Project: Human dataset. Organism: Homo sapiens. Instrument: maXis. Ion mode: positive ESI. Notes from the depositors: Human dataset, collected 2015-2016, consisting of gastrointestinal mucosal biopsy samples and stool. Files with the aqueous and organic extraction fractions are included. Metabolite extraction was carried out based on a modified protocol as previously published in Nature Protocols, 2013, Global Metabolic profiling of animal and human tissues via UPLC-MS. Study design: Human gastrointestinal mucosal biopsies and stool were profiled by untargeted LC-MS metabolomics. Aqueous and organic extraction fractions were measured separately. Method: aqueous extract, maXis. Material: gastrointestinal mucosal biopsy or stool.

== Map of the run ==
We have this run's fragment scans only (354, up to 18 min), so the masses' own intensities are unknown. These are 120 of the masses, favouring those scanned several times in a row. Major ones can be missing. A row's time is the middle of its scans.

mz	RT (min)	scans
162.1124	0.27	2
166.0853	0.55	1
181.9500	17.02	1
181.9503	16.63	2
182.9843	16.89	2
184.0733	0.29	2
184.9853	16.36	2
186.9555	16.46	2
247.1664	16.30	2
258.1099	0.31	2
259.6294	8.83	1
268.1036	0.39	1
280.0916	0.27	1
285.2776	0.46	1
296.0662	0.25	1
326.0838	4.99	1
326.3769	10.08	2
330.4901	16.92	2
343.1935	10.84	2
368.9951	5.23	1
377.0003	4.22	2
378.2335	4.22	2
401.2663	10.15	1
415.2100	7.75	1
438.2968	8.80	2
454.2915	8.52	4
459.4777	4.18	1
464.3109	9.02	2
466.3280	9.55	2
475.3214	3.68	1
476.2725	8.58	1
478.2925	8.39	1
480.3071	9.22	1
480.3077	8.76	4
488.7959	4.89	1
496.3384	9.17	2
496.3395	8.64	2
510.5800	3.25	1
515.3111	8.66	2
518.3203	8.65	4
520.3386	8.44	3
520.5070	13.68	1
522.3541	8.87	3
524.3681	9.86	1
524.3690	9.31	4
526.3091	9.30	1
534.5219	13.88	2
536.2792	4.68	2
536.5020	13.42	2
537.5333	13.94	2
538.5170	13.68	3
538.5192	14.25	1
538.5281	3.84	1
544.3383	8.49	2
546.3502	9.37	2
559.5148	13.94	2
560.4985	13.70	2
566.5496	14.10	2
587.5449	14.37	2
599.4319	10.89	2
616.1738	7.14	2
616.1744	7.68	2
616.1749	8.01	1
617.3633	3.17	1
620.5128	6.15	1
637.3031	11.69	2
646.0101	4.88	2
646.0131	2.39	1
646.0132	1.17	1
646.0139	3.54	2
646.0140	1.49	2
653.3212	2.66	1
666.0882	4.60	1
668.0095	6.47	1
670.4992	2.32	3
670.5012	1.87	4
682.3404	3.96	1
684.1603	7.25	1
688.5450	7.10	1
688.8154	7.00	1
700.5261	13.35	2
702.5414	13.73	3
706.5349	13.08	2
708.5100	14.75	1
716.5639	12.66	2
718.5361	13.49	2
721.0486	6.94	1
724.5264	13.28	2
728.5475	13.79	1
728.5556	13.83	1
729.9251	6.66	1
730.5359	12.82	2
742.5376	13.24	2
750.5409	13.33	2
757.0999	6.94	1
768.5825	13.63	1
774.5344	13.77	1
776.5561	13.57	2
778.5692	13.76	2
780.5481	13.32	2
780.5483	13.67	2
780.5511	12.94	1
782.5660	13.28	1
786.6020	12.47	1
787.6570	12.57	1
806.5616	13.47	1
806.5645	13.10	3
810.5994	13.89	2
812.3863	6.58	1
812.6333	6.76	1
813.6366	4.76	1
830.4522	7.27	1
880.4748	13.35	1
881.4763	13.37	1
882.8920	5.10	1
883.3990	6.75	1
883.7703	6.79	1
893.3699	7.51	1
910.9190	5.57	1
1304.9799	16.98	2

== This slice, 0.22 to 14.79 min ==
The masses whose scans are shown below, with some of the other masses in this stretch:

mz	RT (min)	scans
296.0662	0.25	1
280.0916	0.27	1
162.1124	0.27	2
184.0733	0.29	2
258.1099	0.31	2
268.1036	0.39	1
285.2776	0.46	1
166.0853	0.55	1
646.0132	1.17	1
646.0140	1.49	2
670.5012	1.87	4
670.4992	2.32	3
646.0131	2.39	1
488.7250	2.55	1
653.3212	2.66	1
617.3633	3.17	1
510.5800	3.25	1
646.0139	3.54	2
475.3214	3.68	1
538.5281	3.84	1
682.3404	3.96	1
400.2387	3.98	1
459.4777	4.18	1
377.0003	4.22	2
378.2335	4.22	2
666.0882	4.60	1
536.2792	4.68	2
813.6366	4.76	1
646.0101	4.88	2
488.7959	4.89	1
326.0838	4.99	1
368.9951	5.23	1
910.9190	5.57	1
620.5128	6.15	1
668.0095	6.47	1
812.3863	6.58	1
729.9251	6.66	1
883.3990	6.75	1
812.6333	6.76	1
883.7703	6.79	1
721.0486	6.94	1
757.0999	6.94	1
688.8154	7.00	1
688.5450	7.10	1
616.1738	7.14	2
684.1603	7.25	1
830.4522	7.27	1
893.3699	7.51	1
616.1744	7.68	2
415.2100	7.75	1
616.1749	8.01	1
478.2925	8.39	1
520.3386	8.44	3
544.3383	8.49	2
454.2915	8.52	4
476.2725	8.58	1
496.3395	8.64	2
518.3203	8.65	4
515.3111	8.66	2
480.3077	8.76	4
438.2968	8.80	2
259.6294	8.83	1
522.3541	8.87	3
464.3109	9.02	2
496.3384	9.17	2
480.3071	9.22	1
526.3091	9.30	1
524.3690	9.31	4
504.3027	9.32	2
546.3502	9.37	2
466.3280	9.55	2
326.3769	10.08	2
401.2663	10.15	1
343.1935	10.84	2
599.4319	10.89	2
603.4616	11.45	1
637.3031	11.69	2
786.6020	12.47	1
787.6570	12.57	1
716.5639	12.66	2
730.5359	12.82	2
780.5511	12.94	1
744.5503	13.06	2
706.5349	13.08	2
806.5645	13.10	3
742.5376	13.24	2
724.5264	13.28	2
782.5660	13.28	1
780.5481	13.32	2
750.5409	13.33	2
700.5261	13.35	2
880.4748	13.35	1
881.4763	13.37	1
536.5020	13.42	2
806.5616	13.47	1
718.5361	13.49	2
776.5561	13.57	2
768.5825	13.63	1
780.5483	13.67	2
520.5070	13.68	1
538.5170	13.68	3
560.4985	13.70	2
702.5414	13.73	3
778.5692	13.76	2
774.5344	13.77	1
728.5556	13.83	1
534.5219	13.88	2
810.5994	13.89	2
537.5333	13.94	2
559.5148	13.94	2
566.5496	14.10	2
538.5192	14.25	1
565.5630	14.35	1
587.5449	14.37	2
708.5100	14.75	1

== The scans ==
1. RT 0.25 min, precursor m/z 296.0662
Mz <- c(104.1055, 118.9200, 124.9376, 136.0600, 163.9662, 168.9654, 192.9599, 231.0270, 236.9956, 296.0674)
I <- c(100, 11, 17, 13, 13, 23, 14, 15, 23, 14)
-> Tentative composition C8H20KNO6P+. This ion alone may not settle the call.
Assigned peaks: m/z 104.1055 C5H14NO+ | m/z 168.9654 CH7KO5P+ | m/z 296.0674 C8H20KNO6P+ precursor

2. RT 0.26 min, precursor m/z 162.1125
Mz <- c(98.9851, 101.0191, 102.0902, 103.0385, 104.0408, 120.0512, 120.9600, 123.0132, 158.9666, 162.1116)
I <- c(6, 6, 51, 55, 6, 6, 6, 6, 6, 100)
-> Ion formula C7H16NO3+; adduct and structure open. A better scan would help confirm this.
Assigned peaks: m/z 102.0902 C5H12NO+ | m/z 103.0385 C4H7O3+ | m/z 162.1116 C7H16NO3+ precursor

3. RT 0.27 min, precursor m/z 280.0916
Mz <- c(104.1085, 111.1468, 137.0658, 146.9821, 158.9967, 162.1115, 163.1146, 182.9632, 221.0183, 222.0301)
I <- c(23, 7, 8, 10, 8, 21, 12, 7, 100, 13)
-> [M+Na]+ of C8H20NO6P; best candidate, uncertain: Glycero-3-phosphocholine, C[N+](C)(C)CCOP(=O)([O-])OCC(O)CO. Likely class: Glycerophospholipids.
Possible structures for C8H20NO6P [M+Na]+ (probability): 0.58 Glycero-3-phosphocholine, C[N+](C)(C)CCOP(=O)([O-])OCC(O)CO | 0.10 beta-glycerylphosphocholine, C[N+](C)(C)CCOP(=O)([O-])OC(CO)CO | 0.32 other
Assigned peaks: m/z 146.9821 C2H5NaO4P+ | m/z 162.1115 C7H16NO3+ | m/z 221.0183 C5H11NaO6P+

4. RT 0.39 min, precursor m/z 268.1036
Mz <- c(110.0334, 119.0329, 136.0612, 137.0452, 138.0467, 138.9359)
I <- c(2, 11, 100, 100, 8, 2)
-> [M+H]+ of C10H13N5O4, probably Adenosine, Nc1ncnc2c1ncn2C1OC(CO)C(O)C1O. Likely class: Purine nucleosides.
Possible structures for C10H13N5O4 [M+H]+ (probability): 0.80 Adenosine, Nc1ncnc2c1ncn2C1OC(CO)C(O)C1O | 0.20 other
Assigned peaks: m/z 119.0329 C4H7O4+ | m/z 136.0612 C5H6N5+ protonated adenine | m/z 137.0452 C5H5N4O+

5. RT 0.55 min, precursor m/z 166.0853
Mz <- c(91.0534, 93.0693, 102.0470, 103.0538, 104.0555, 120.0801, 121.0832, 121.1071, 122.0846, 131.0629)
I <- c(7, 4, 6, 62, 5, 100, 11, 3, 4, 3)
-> [M+H]+ of C9H11NO2; best candidate, uncertain: Phenylalanine, NC(Cc1ccccc1)C(=O)O. A better scan would help confirm this.
Possible structures for C9H11NO2 [M+H]+ (probability): 0.62 Phenylalanine, NC(Cc1ccccc1)C(=O)O | 0.38 other
Assigned peaks: m/z 91.0534 C7H7+ | m/z 93.0693 C7H9+ | m/z 103.0538 C8H7+ | m/z 120.0801 C8H10N+

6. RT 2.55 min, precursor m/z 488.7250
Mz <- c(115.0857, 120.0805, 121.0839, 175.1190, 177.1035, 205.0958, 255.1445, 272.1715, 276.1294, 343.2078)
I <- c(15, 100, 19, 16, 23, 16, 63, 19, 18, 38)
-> Fragments with one fitting formula: 120.0805 C8H10N+, 115.0857 C5H11N2O+. Often a marker: 120.0805 (phenylalanine immonium); isomers are possible. Formula: undetermined. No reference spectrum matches.

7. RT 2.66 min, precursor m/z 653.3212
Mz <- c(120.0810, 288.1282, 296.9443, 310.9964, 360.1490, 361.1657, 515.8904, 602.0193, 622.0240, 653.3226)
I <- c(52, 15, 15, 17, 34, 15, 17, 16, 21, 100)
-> Fragments with one fitting formula: 120.0810 C8H10N+. Often a marker: 120.0810 (phenylalanine immonium); isomers are possible. Formula: undetermined. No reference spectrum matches.

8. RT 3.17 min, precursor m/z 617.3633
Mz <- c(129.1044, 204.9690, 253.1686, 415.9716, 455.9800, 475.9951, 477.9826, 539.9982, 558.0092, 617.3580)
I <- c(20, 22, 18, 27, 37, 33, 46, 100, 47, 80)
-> Tentative composition C26H49N8O9+. A better scan would help confirm this. Some main peaks are unassigned, so the spectrum may be mixed.

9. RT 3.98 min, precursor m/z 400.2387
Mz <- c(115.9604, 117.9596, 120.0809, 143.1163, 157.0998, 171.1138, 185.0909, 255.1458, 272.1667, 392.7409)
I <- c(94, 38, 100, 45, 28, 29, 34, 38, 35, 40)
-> Fragments with one fitting formula: 120.0809 C8H10N+. Often a marker: 120.0809 (phenylalanine immonium); isomers are possible. Formula: undetermined. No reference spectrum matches.

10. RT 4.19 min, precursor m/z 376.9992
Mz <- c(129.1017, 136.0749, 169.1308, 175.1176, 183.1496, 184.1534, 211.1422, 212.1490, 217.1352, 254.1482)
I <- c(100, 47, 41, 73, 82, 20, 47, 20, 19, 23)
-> Formula: undetermined. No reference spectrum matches.

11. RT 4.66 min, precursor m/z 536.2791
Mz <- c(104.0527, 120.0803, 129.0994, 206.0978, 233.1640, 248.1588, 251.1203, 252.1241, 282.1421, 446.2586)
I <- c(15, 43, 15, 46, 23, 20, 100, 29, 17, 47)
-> Fragments with one fitting formula: 120.0803 C8H10N+. Often a marker: 120.0803 (phenylalanine immonium); isomers are possible. Formula: undetermined. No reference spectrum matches.

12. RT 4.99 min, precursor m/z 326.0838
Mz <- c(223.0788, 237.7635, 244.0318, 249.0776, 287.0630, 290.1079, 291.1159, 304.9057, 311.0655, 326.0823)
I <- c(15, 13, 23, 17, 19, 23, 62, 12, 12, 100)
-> [M+H]+ of C18H13ClFN3; best candidate, uncertain: Midazolam, Cc1ncc2n1-c1ccc(Cl)cc1C(c1ccccc1F)=NC2.

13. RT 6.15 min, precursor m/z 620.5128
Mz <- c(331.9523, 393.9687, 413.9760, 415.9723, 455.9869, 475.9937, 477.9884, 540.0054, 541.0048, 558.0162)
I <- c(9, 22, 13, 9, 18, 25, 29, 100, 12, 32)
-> Likely inorganic or metal-containing ion.

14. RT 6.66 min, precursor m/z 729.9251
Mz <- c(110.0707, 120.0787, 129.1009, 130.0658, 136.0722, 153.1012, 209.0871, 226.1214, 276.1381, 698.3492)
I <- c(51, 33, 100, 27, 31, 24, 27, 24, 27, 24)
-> Fragments with one fitting formula: 130.0658 C9H8N+. Often a marker: 130.0658 (indole methylene); isomers are possible. Formula: undetermined. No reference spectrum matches.

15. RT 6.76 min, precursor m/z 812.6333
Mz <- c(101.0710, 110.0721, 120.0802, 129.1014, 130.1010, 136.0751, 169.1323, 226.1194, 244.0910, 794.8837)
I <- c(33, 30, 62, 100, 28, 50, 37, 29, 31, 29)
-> Fragments with one fitting formula: 120.0802 C8H10N+, 101.0710 C4H9N2O+. Often a marker: 120.0802 (phenylalanine immonium); isomers are possible. Formula: undetermined. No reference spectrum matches.

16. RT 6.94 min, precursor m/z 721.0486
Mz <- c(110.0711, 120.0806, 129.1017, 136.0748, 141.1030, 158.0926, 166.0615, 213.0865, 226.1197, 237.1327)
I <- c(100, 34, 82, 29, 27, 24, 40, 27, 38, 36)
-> Fragments with one fitting formula: 141.1030 C7H13N2O+, 120.0806 C8H10N+. Often a marker: 120.0806 (phenylalanine immonium); isomers are possible. Formula: undetermined. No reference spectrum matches.

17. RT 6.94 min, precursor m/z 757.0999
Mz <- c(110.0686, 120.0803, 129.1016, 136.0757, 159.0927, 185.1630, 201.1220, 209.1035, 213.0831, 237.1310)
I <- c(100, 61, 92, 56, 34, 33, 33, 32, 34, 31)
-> Fragments with one fitting formula: 120.0803 C8H10N+. Often a marker: 120.0803 (phenylalanine immonium); isomers are possible. Formula: undetermined. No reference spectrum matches.

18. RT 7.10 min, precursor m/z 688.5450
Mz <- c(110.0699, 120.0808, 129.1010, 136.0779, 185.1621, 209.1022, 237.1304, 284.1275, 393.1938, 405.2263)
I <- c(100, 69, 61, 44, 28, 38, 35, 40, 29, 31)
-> Fragments with one fitting formula: 120.0808 C8H10N+. Often a marker: 120.0808 (phenylalanine immonium); isomers are possible. Formula: undetermined. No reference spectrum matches.

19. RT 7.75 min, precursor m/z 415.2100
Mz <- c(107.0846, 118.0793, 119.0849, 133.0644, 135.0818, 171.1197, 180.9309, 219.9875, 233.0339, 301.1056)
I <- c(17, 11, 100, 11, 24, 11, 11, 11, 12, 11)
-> Likely formula C22H32O6 ([M+Na]+, ion C22H32NaO6+).

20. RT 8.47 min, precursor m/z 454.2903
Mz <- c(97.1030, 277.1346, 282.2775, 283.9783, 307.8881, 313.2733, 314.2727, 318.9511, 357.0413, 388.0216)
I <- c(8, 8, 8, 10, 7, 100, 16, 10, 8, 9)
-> [M+H]+ of LPE 16:0, C21H44NO7P (rule-based lipid annotation). The spectrum gives chain length, not branching or attachment site.
Assigned peaks: m/z 282.2775 C18H36NO+ | m/z 313.2733 C19H37O3+

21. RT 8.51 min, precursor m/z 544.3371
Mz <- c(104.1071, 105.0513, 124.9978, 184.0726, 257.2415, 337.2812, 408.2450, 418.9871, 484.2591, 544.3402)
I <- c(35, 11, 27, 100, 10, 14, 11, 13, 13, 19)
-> Likely formula C28H50NO7P ([M+H]+, ion C28H51NO7P+). Likely class: Glycerophospholipids.
Assigned peaks: m/z 104.1071 C5H14NO+ | m/z 184.0726 C5H15NO4P+ | m/z 544.3402 C28H51NO7P+ precursor

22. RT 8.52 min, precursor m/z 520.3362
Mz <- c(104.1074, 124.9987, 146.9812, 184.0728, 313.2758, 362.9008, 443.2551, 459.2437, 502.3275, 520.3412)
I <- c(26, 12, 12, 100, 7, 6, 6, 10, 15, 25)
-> A weak lead: LPC 18:2, C26H50NO7P, [M+H]+.
Assigned peaks: m/z 104.1074 C5H14NO+ | m/z 124.9987 C2H6O4P+ | m/z 184.0728 C5H15NO4P+ | m/z 443.2551 C23H40O6P+ | m/z 502.3275 C26H49NO6P+ | m/z 520.3412 C26H51NO7P+ precursor

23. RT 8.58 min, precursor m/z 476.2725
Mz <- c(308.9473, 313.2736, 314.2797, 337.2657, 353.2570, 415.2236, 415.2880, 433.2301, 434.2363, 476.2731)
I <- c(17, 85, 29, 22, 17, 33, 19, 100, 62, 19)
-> Comes out with scan 20, and the two masses fit one molecule, C21H44NO7P, as [M+H]+ there and [M+Na]+ here. A weak lead: LPE 16:0, C21H44NO7P, [M+Na]+.

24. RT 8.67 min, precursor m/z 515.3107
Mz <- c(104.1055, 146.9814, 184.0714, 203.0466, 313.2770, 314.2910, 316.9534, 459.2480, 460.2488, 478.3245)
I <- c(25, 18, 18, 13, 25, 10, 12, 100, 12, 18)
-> Mass differences fit C4H8 to 459.2480. Fragments with one fitting formula: 104.1055 C5H14NO+. Often a marker: 104.1055 (choline); isomers are possible. Formula: undetermined. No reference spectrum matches.

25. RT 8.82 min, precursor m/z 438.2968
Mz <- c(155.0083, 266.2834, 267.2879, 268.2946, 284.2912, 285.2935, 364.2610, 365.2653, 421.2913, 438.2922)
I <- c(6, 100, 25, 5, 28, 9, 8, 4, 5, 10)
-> A weak lead: LPE O-16:1, C21H44NO6P, [M+H]+. A better scan would help confirm this.
Assigned peaks: m/z 266.2834 C18H36N+ | m/z 364.2610 C18H39NO4P+ | m/z 438.2922 C21H45NO6P+ precursor

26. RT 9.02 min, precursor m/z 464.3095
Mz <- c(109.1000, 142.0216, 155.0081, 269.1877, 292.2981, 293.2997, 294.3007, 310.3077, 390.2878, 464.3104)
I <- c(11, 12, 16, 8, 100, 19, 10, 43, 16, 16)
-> A weak lead: LPE O-18:2, C23H46NO6P, [M+H]+.
Assigned peaks: m/z 109.1000 C8H13+ | m/z 269.1877 C12H30O4P+ | m/z 292.2981 C20H38N+ | m/z 310.3077 C20H40NO+ | m/z 464.3104 C23H47NO6P+ precursor

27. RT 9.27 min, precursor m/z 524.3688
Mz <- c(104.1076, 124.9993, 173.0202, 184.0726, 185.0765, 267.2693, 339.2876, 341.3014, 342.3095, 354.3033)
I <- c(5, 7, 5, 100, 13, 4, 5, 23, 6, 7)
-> lysophosphatidylcholine; LPC 18:0; C26H54NO7P; [M+H]+. The spectrum gives chain length, not branching or attachment site.
Assigned peaks: m/z 104.1076 C5H14NO+ | m/z 124.9993 C2H6O4P+ | m/z 173.0202 C3H10O6P+ | m/z 184.0726 C5H15NO4P+ | m/z 267.2693 C18H35O+ | m/z 339.2876 C21H39O3+ | m/z 341.3014 C21H41O3+

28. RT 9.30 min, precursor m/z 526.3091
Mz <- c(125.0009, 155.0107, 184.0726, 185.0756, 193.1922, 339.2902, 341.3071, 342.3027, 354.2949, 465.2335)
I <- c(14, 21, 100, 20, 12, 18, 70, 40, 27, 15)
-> A weak lead: LPS 18:0, C24H48NO9P, [M+H]+. A better scan would help confirm this.
Assigned peaks: m/z 155.0107 C3H8O5P+ | m/z 184.0726 C5H15NO4P+ | m/z 339.2902 C21H39O3+

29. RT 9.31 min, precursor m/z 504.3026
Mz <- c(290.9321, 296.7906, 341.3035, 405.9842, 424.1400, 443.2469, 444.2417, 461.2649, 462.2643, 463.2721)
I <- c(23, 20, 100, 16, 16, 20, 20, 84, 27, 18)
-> Ion formula C23H48NNaO7P+; adduct and structure open. A better scan would help confirm this. Some main peaks are unassigned, so the spectrum may be mixed.

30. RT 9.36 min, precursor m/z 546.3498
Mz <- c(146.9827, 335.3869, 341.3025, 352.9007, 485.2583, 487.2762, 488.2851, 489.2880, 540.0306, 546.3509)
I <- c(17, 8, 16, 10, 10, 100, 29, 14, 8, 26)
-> Elutes with scan 27, and the two masses fit one molecule, C26H54NO7P, as [M+H]+ there and [M+Na]+ here. A weak lead: LPC 18:0, C26H54NO7P, [M+Na]+.
Assigned peaks: m/z 341.3025 C21H41O3+ | m/z 487.2762 C23H45NaO7P+ | m/z 546.3509 C26H54NNaO7P+ precursor

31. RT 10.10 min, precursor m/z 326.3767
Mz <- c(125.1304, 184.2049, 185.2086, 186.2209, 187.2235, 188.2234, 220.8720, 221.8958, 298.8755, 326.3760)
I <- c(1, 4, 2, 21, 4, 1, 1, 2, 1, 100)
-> Tentatively Didecyl-dimethylammonium, CCCCCCCCCC[N+](C)(C)CCCCCCCCCC or a related isomer (C22H48N, [M]+). Likely class: Organonitrogen compounds.
Assigned peaks: m/z 184.2049 C12H26N+ | m/z 186.2209 C12H28N+ | m/z 326.3760 C22H48N+ precursor

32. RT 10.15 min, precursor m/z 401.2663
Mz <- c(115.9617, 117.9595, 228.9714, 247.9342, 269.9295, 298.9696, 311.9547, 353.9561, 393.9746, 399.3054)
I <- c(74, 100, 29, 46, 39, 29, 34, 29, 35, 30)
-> Tentative composition C23H38NaO4+. This ion alone may not settle the call. Some main peaks are unassigned, so the spectrum may be mixed.

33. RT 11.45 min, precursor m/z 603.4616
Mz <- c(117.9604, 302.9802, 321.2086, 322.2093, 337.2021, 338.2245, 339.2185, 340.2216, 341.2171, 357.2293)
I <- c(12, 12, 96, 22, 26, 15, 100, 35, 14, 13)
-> Tentative composition C37H63O6+.

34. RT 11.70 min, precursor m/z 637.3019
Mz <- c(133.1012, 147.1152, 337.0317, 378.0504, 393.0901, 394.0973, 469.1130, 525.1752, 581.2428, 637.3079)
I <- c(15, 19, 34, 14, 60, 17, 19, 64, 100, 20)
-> Mass differences fit C4H8 to 581.2428. Fragments with one fitting formula: 133.1012 C10H13+. Formula: undetermined. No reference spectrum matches.

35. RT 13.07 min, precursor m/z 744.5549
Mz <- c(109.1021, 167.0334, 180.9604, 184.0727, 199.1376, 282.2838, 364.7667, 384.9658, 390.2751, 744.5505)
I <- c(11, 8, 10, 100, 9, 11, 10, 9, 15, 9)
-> Tentative composition C41H79NO8P+. Likely class: Glycerophospholipids.
Assigned peaks: m/z 109.1021 C8H13+ | m/z 167.0334 C8H7O4+ | m/z 184.0727 C5H15NO4P+ | m/z 744.5505 C41H79NO8P+ precursor

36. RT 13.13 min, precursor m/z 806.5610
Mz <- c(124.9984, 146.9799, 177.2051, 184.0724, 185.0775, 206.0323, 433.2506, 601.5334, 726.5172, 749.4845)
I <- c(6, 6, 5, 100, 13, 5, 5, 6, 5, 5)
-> Tentative composition C46H81NO8P+.
Assigned peaks: m/z 124.9984 C2H6O4P+ | m/z 184.0724 C5H15NO4P+ | m/z 726.5172 C44H73NO5P+

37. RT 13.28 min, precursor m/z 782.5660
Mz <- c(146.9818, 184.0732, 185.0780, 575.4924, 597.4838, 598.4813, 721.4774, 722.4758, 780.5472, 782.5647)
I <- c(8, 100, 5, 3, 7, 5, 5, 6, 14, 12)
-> Tentative composition C44H81NO8P+. Likely class: Glycerophospholipids.
Assigned peaks: m/z 184.0732 C5H15NO4P+ | m/z 782.5647 C44H81NO8P+ precursor

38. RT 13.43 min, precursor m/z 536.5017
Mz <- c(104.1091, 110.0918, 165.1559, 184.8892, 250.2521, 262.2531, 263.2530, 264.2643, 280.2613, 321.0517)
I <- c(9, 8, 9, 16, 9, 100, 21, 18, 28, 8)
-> A weak lead: Cer 34:2;O2, C34H65NO3, [M+H]+.
Assigned peaks: m/z 250.2521 C17H32N+ | m/z 262.2531 C18H32N+ | m/z 280.2613 C18H34NO+

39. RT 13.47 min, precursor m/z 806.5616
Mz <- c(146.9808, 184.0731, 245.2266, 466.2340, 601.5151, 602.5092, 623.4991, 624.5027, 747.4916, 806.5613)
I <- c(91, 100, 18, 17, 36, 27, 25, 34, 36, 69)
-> A weak lead: PC 38:6, C46H80NO8P, [M+H]+.
Assigned peaks: m/z 184.0731 C5H15NO4P+ | m/z 245.2266 C18H29+ | m/z 466.2340 C24H37NO6P+ | m/z 601.5151 C39H69O4+ | m/z 747.4916 C43H72O8P+ | m/z 806.5613 C46H81NO8P+ precursor

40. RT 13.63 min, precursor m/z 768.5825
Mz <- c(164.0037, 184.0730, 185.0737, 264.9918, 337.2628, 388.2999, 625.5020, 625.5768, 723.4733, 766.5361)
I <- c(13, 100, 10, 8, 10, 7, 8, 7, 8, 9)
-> A weak lead: PC O-36:4, C44H82NO7P, [M+H]+.
Assigned peaks: m/z 184.0730 C5H15NO4P+ | m/z 388.2999 C28H38N+

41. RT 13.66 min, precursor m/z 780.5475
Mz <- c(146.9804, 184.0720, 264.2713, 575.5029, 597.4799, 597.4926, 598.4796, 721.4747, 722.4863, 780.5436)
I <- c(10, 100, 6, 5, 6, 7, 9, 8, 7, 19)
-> Likely formula C44H78NO8P ([M+H]+, ion C44H79NO8P+). Likely class: Glycerophospholipids.
Assigned peaks: m/z 184.0720 C5H15NO4P+ | m/z 575.5029 C37H67O4+ | m/z 721.4747 C41H70O8P+ | m/z 780.5436 C44H79NO8P+ precursor

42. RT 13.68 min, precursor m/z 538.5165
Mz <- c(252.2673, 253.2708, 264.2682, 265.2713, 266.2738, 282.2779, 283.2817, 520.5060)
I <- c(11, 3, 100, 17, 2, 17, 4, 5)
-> Lipid: Cer 18:1;O2/16:0 (C34H67NO3, [M+H]+). Double-bond positions are not determined.
Assigned peaks: m/z 252.2673 C17H34N+ | m/z 264.2682 C18H34N+ | m/z 282.2779 C18H36NO+ | m/z 520.5060 C34H66NO2+

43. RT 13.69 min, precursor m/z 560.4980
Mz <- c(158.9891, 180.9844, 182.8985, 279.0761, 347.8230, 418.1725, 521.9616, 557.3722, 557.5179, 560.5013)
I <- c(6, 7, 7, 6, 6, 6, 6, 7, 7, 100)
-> Appears at about the same time as scan 42, and the two masses fit one molecule, C34H67NO3, as [M+H]+ there and [M+Na]+ here. The ion is then C34H67NNaO3+.

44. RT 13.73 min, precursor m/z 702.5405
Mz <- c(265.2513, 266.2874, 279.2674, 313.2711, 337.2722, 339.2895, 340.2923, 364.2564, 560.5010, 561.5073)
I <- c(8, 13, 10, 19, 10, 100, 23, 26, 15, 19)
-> Likely formula C39H76NO7P ([M+H]+, ion C39H77NO7P+). Likely class: Glycerophospholipids.
Assigned peaks: m/z 265.2513 C18H33O+ | m/z 279.2674 C19H35O+ | m/z 313.2711 C19H37O3+ | m/z 337.2722 C21H37O3+ | m/z 339.2895 C21H39O3+ | m/z 560.5010 C36H66NO3+

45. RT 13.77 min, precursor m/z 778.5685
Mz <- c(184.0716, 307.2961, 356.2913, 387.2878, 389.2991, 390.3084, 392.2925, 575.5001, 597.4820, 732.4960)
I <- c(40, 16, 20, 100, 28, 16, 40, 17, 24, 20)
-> Likely formula C45H80NO7P ([M+H]+, ion C45H81NO7P+). Likely class: Glycerophospholipids.
Assigned peaks: m/z 184.0716 C5H15NO4P+ | m/z 307.2961 C21H39O+ | m/z 387.2878 C25H39O3+ | m/z 575.5001 C37H67O4+

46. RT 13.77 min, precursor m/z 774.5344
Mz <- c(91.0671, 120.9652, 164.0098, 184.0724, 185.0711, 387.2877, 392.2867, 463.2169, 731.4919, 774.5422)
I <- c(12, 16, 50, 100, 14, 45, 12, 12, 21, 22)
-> Tentative composition C45H77NO7P+.
Assigned peaks: m/z 164.0098 C4H7NO4P+ | m/z 184.0724 C5H15NO4P+ | m/z 387.2877 C25H39O3+ | m/z 774.5422 C45H77NO7P+ precursor

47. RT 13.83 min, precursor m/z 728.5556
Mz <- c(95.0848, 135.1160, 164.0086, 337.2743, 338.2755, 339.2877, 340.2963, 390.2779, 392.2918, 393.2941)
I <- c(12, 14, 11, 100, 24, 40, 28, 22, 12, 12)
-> Likely formula C41H78NO7P ([M+H]+, ion C41H79NO7P+). Likely class: Glycerophospholipids.
Assigned peaks: m/z 95.0848 C7H11+ | m/z 135.1160 C10H15+ | m/z 337.2743 C21H37O3+ | m/z 339.2877 C21H39O3+

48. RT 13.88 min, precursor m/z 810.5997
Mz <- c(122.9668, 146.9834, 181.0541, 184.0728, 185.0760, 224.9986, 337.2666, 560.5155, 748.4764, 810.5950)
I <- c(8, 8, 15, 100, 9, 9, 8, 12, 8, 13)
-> Likely formula C46H84NO8P ([M+H]+, ion C46H85NO8P+). Likely class: Glycerophospholipids.
Assigned peaks: m/z 146.9834 C4H4O4P+ | m/z 184.0728 C5H15NO4P+ | m/z 560.5155 C33H71NO3P+ | m/z 810.5950 C46H85NO8P+ precursor

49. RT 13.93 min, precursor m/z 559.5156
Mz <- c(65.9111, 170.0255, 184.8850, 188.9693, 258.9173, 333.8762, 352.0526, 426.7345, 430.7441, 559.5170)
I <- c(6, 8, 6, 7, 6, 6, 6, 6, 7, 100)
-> Tentative composition C34H68N2NaO2+. This ion alone may not settle the call.

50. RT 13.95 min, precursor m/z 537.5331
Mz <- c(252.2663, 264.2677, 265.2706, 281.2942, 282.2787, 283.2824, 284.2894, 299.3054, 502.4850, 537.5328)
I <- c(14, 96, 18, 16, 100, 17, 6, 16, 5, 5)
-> Tentative composition C34H69N2O2+.
Possible structures for C34H68N2O2 [M+H]+ (probability): 0.33 N-[2-(hexadecanoylamino)ethyl]hexadecanamide, CCCCCCCCCCCCCCCC(=O)NCCNC(=O)CCCCCCCCCCCCCCC | 0.04 N-(2-aminoethyl)-N-hexadecanoylhexadecanamide, CCCCCCCCCCCCCCCC(=O)N(CCN)C(=O)CCCCCCCCCCCCCCC | 0.63 other
Assigned peaks: m/z 252.2663 C17H34N+ | m/z 264.2677 C18H34N+ | m/z 281.2942 C18H37N2+ | m/z 282.2787 C18H36NO+ | m/z 299.3054 C18H39N2O+ | m/z 537.5328 C34H69N2O2+ precursor

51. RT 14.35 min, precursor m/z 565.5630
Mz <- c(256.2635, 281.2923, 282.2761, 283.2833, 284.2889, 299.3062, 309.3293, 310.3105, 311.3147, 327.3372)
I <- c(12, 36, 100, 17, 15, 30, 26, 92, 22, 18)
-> Tentatively N-[2-(hexadecanoylamino)ethyl]octadecanamide, CCCCCCCCCCCCCCCCCC(=O)NCCNC(=O)CCCCCCCCCCCCCCC or a related isomer (C36H72N2O2, [M+H]+).
Assigned peaks: m/z 256.2635 C16H34NO+ | m/z 281.2923 C18H37N2+ | m/z 282.2761 C18H36NO+ | m/z 299.3062 C18H39N2O+ | m/z 310.3105 C20H40NO+ | m/z 327.3372 C20H43N2O+

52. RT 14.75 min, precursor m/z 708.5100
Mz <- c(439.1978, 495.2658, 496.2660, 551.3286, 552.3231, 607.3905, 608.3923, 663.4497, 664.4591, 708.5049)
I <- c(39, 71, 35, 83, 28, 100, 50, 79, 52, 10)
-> Mass differences fit C2H7N to 663.4497. Formula: undetermined. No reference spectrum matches.

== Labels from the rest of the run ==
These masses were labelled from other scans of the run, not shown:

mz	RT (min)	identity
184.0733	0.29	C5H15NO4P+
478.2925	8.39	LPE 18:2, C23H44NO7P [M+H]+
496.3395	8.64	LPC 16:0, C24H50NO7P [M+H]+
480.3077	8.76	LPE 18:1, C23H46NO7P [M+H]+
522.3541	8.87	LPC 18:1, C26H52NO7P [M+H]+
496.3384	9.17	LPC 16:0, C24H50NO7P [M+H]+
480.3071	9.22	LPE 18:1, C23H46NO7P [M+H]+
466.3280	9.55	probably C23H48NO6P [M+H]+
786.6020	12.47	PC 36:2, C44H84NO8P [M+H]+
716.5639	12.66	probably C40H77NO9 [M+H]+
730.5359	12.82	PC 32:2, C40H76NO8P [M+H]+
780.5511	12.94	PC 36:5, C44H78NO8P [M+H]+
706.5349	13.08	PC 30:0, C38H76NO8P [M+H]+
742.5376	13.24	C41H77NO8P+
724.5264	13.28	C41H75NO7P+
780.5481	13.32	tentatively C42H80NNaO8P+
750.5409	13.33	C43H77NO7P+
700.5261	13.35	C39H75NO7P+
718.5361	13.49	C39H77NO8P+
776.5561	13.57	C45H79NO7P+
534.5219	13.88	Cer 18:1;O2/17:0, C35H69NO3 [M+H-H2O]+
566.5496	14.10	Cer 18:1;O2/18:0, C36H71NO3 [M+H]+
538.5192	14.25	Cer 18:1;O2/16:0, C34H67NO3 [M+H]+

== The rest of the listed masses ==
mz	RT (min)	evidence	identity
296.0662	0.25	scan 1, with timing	probably [M+K]+ of the molecule that gives 280.0916 (tentatively Glycero-3-phosphocholine)
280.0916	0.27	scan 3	tentatively Glycero-3-phosphocholine, C8H20NO6P [M+Na]+
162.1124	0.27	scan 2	probably C7H16NO3+
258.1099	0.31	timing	probably [M+H]+ of the molecule that gives 280.0916 (tentatively Glycero-3-phosphocholine)
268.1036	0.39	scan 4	likely Adenosine, C10H13N5O4 [M+H]+
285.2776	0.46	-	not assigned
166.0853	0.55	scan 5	tentatively Phenylalanine, C9H11NO2 [M+H]+
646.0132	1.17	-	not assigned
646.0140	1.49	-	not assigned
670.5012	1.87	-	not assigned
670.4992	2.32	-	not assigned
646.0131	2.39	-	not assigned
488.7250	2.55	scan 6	not assigned
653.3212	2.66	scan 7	not assigned
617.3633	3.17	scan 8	tentatively C26H49N8O9+ (the spectrum may be mixed)
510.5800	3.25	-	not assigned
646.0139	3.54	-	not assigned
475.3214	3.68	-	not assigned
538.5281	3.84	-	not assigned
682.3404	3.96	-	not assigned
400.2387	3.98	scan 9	not assigned
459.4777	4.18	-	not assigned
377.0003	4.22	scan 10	not assigned
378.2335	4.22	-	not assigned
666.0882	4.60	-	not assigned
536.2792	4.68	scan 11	not assigned
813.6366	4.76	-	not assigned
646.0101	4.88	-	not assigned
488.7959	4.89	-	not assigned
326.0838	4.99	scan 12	tentatively Midazolam, C18H13ClFN3 [M+H]+
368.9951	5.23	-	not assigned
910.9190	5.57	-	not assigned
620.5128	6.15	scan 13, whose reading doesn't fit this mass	not assigned
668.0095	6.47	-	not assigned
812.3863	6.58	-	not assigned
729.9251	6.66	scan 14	not assigned
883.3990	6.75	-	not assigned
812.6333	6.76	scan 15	not assigned
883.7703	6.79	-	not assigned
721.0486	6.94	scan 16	not assigned
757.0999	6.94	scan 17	not assigned
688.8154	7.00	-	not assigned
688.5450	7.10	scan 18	not assigned
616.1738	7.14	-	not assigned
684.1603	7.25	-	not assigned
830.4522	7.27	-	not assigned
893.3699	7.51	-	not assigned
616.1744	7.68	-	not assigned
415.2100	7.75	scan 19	probably C22H32O6 [M+Na]+
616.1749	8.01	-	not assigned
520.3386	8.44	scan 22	tentatively LPC 18:2, C26H50NO7P [M+H]+
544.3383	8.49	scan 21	probably C28H50NO7P [M+H]+
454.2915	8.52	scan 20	LPE 16:0, C21H44NO7P [M+H]+
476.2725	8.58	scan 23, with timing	probably [M+Na]+ of the molecule that gives 454.2915 (LPE 16:0)
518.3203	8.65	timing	probably [M+Na]+ of the molecule that gives 496.3395 (LPC 16:0)
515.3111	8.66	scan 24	not assigned
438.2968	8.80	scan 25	tentatively LPE O-16:1, C21H44NO6P [M+H]+
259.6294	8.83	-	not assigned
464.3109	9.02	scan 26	tentatively LPE O-18:2, C23H46NO6P [M+H]+
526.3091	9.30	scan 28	tentatively LPS 18:0, C24H48NO9P [M+H]+
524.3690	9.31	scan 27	LPC 18:0, C26H54NO7P [M+H]+
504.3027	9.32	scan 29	probably C23H48NNaO7P+ (the spectrum may be mixed)
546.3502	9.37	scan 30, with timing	probably [M+Na]+ of the molecule that gives 524.3690 (LPC 18:0)
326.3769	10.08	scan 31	tentatively Didecyl-dimethylammonium or an isomer, C22H48N [M]+, usually a lab contaminant
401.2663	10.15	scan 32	tentatively C23H38NaO4+ (the spectrum may be mixed)
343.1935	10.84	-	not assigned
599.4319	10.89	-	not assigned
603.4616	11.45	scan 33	tentatively C37H63O6+
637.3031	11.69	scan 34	not assigned
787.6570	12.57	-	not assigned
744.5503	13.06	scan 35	tentatively C41H79NO8P+
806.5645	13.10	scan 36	tentatively C46H81NO8P+
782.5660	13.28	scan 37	tentatively C44H81NO8P+
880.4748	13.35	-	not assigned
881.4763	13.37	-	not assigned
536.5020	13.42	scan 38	tentatively Cer 34:2;O2, C34H65NO3 [M+H]+
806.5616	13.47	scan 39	tentatively PC 38:6, C46H80NO8P [M+H]+
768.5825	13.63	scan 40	tentatively PC O-36:4, C44H82NO7P [M+H]+
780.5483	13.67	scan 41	probably C44H78NO8P [M+H]+
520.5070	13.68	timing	probably [M+H-H2O]+ of the molecule that gives 538.5170 (Cer 18:1;O2/16:0)
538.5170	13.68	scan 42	Cer 18:1;O2/16:0, C34H67NO3 [M+H]+
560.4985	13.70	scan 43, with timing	probably [M+Na]+ of the molecule that gives 538.5170 (Cer 18:1;O2/16:0)
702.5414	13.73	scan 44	probably C39H76NO7P [M+H]+
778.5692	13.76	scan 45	probably C45H80NO7P [M+H]+
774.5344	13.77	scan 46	tentatively C45H77NO7P+
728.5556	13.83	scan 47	probably C41H78NO7P [M+H]+
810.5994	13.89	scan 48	probably C46H84NO8P [M+H]+
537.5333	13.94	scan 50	tentatively C34H69N2O2+
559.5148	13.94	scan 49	tentatively C34H68N2NaO2+
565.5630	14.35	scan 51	tentatively N-[2-(hexadecanoylamino)ethyl]octadecanamide or an isomer, C36H72N2O2 [M+H]+, usually a lab contaminant
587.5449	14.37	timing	probably [M+Na]+ of the molecule that gives 565.5630 (tentatively N-[2-(hexadecanoylamino)ethyl]octadecanamide or an isomer), usually a lab contaminant
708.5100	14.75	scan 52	not assigned

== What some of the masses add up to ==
- At 0.27 min, 3 masses probably come from one molecule, tentatively Glycero-3-phosphocholine (C8H20NO6P): 280.0916 [M+Na]+, 258.1099 [M+H]+ and 296.0662 [M+K]+.
- At 8.52 min, 2 masses probably come from one molecule, LPE 16:0 (C21H44NO7P): 454.2915 [M+H]+ and 476.2725 [M+Na]+.
- At 8.64 min, 2 masses probably come from one molecule, LPC 16:0 (C24H50NO7P): 496.3395 [M+H]+ and 518.3203 [M+Na]+.
- At 9.31 min, 2 masses probably come from one molecule, LPC 18:0 (C26H54NO7P): 524.3690 [M+H]+ and 546.3502 [M+Na]+.
- At 13.68 min, 3 masses probably come from one molecule, Cer 18:1;O2/16:0 (C34H67NO3): 538.5170 [M+H]+, 560.4985 [M+Na]+ and 520.5070 [M+H-H2O]+.
- At 14.35 min, 2 masses probably come from one molecule, tentatively N-[2-(hexadecanoylamino)ethyl]octadecanamide or an isomer (C36H72N2O2), usually a lab contaminant: 565.5630 [M+H]+ and 587.5449 [M+Na]+.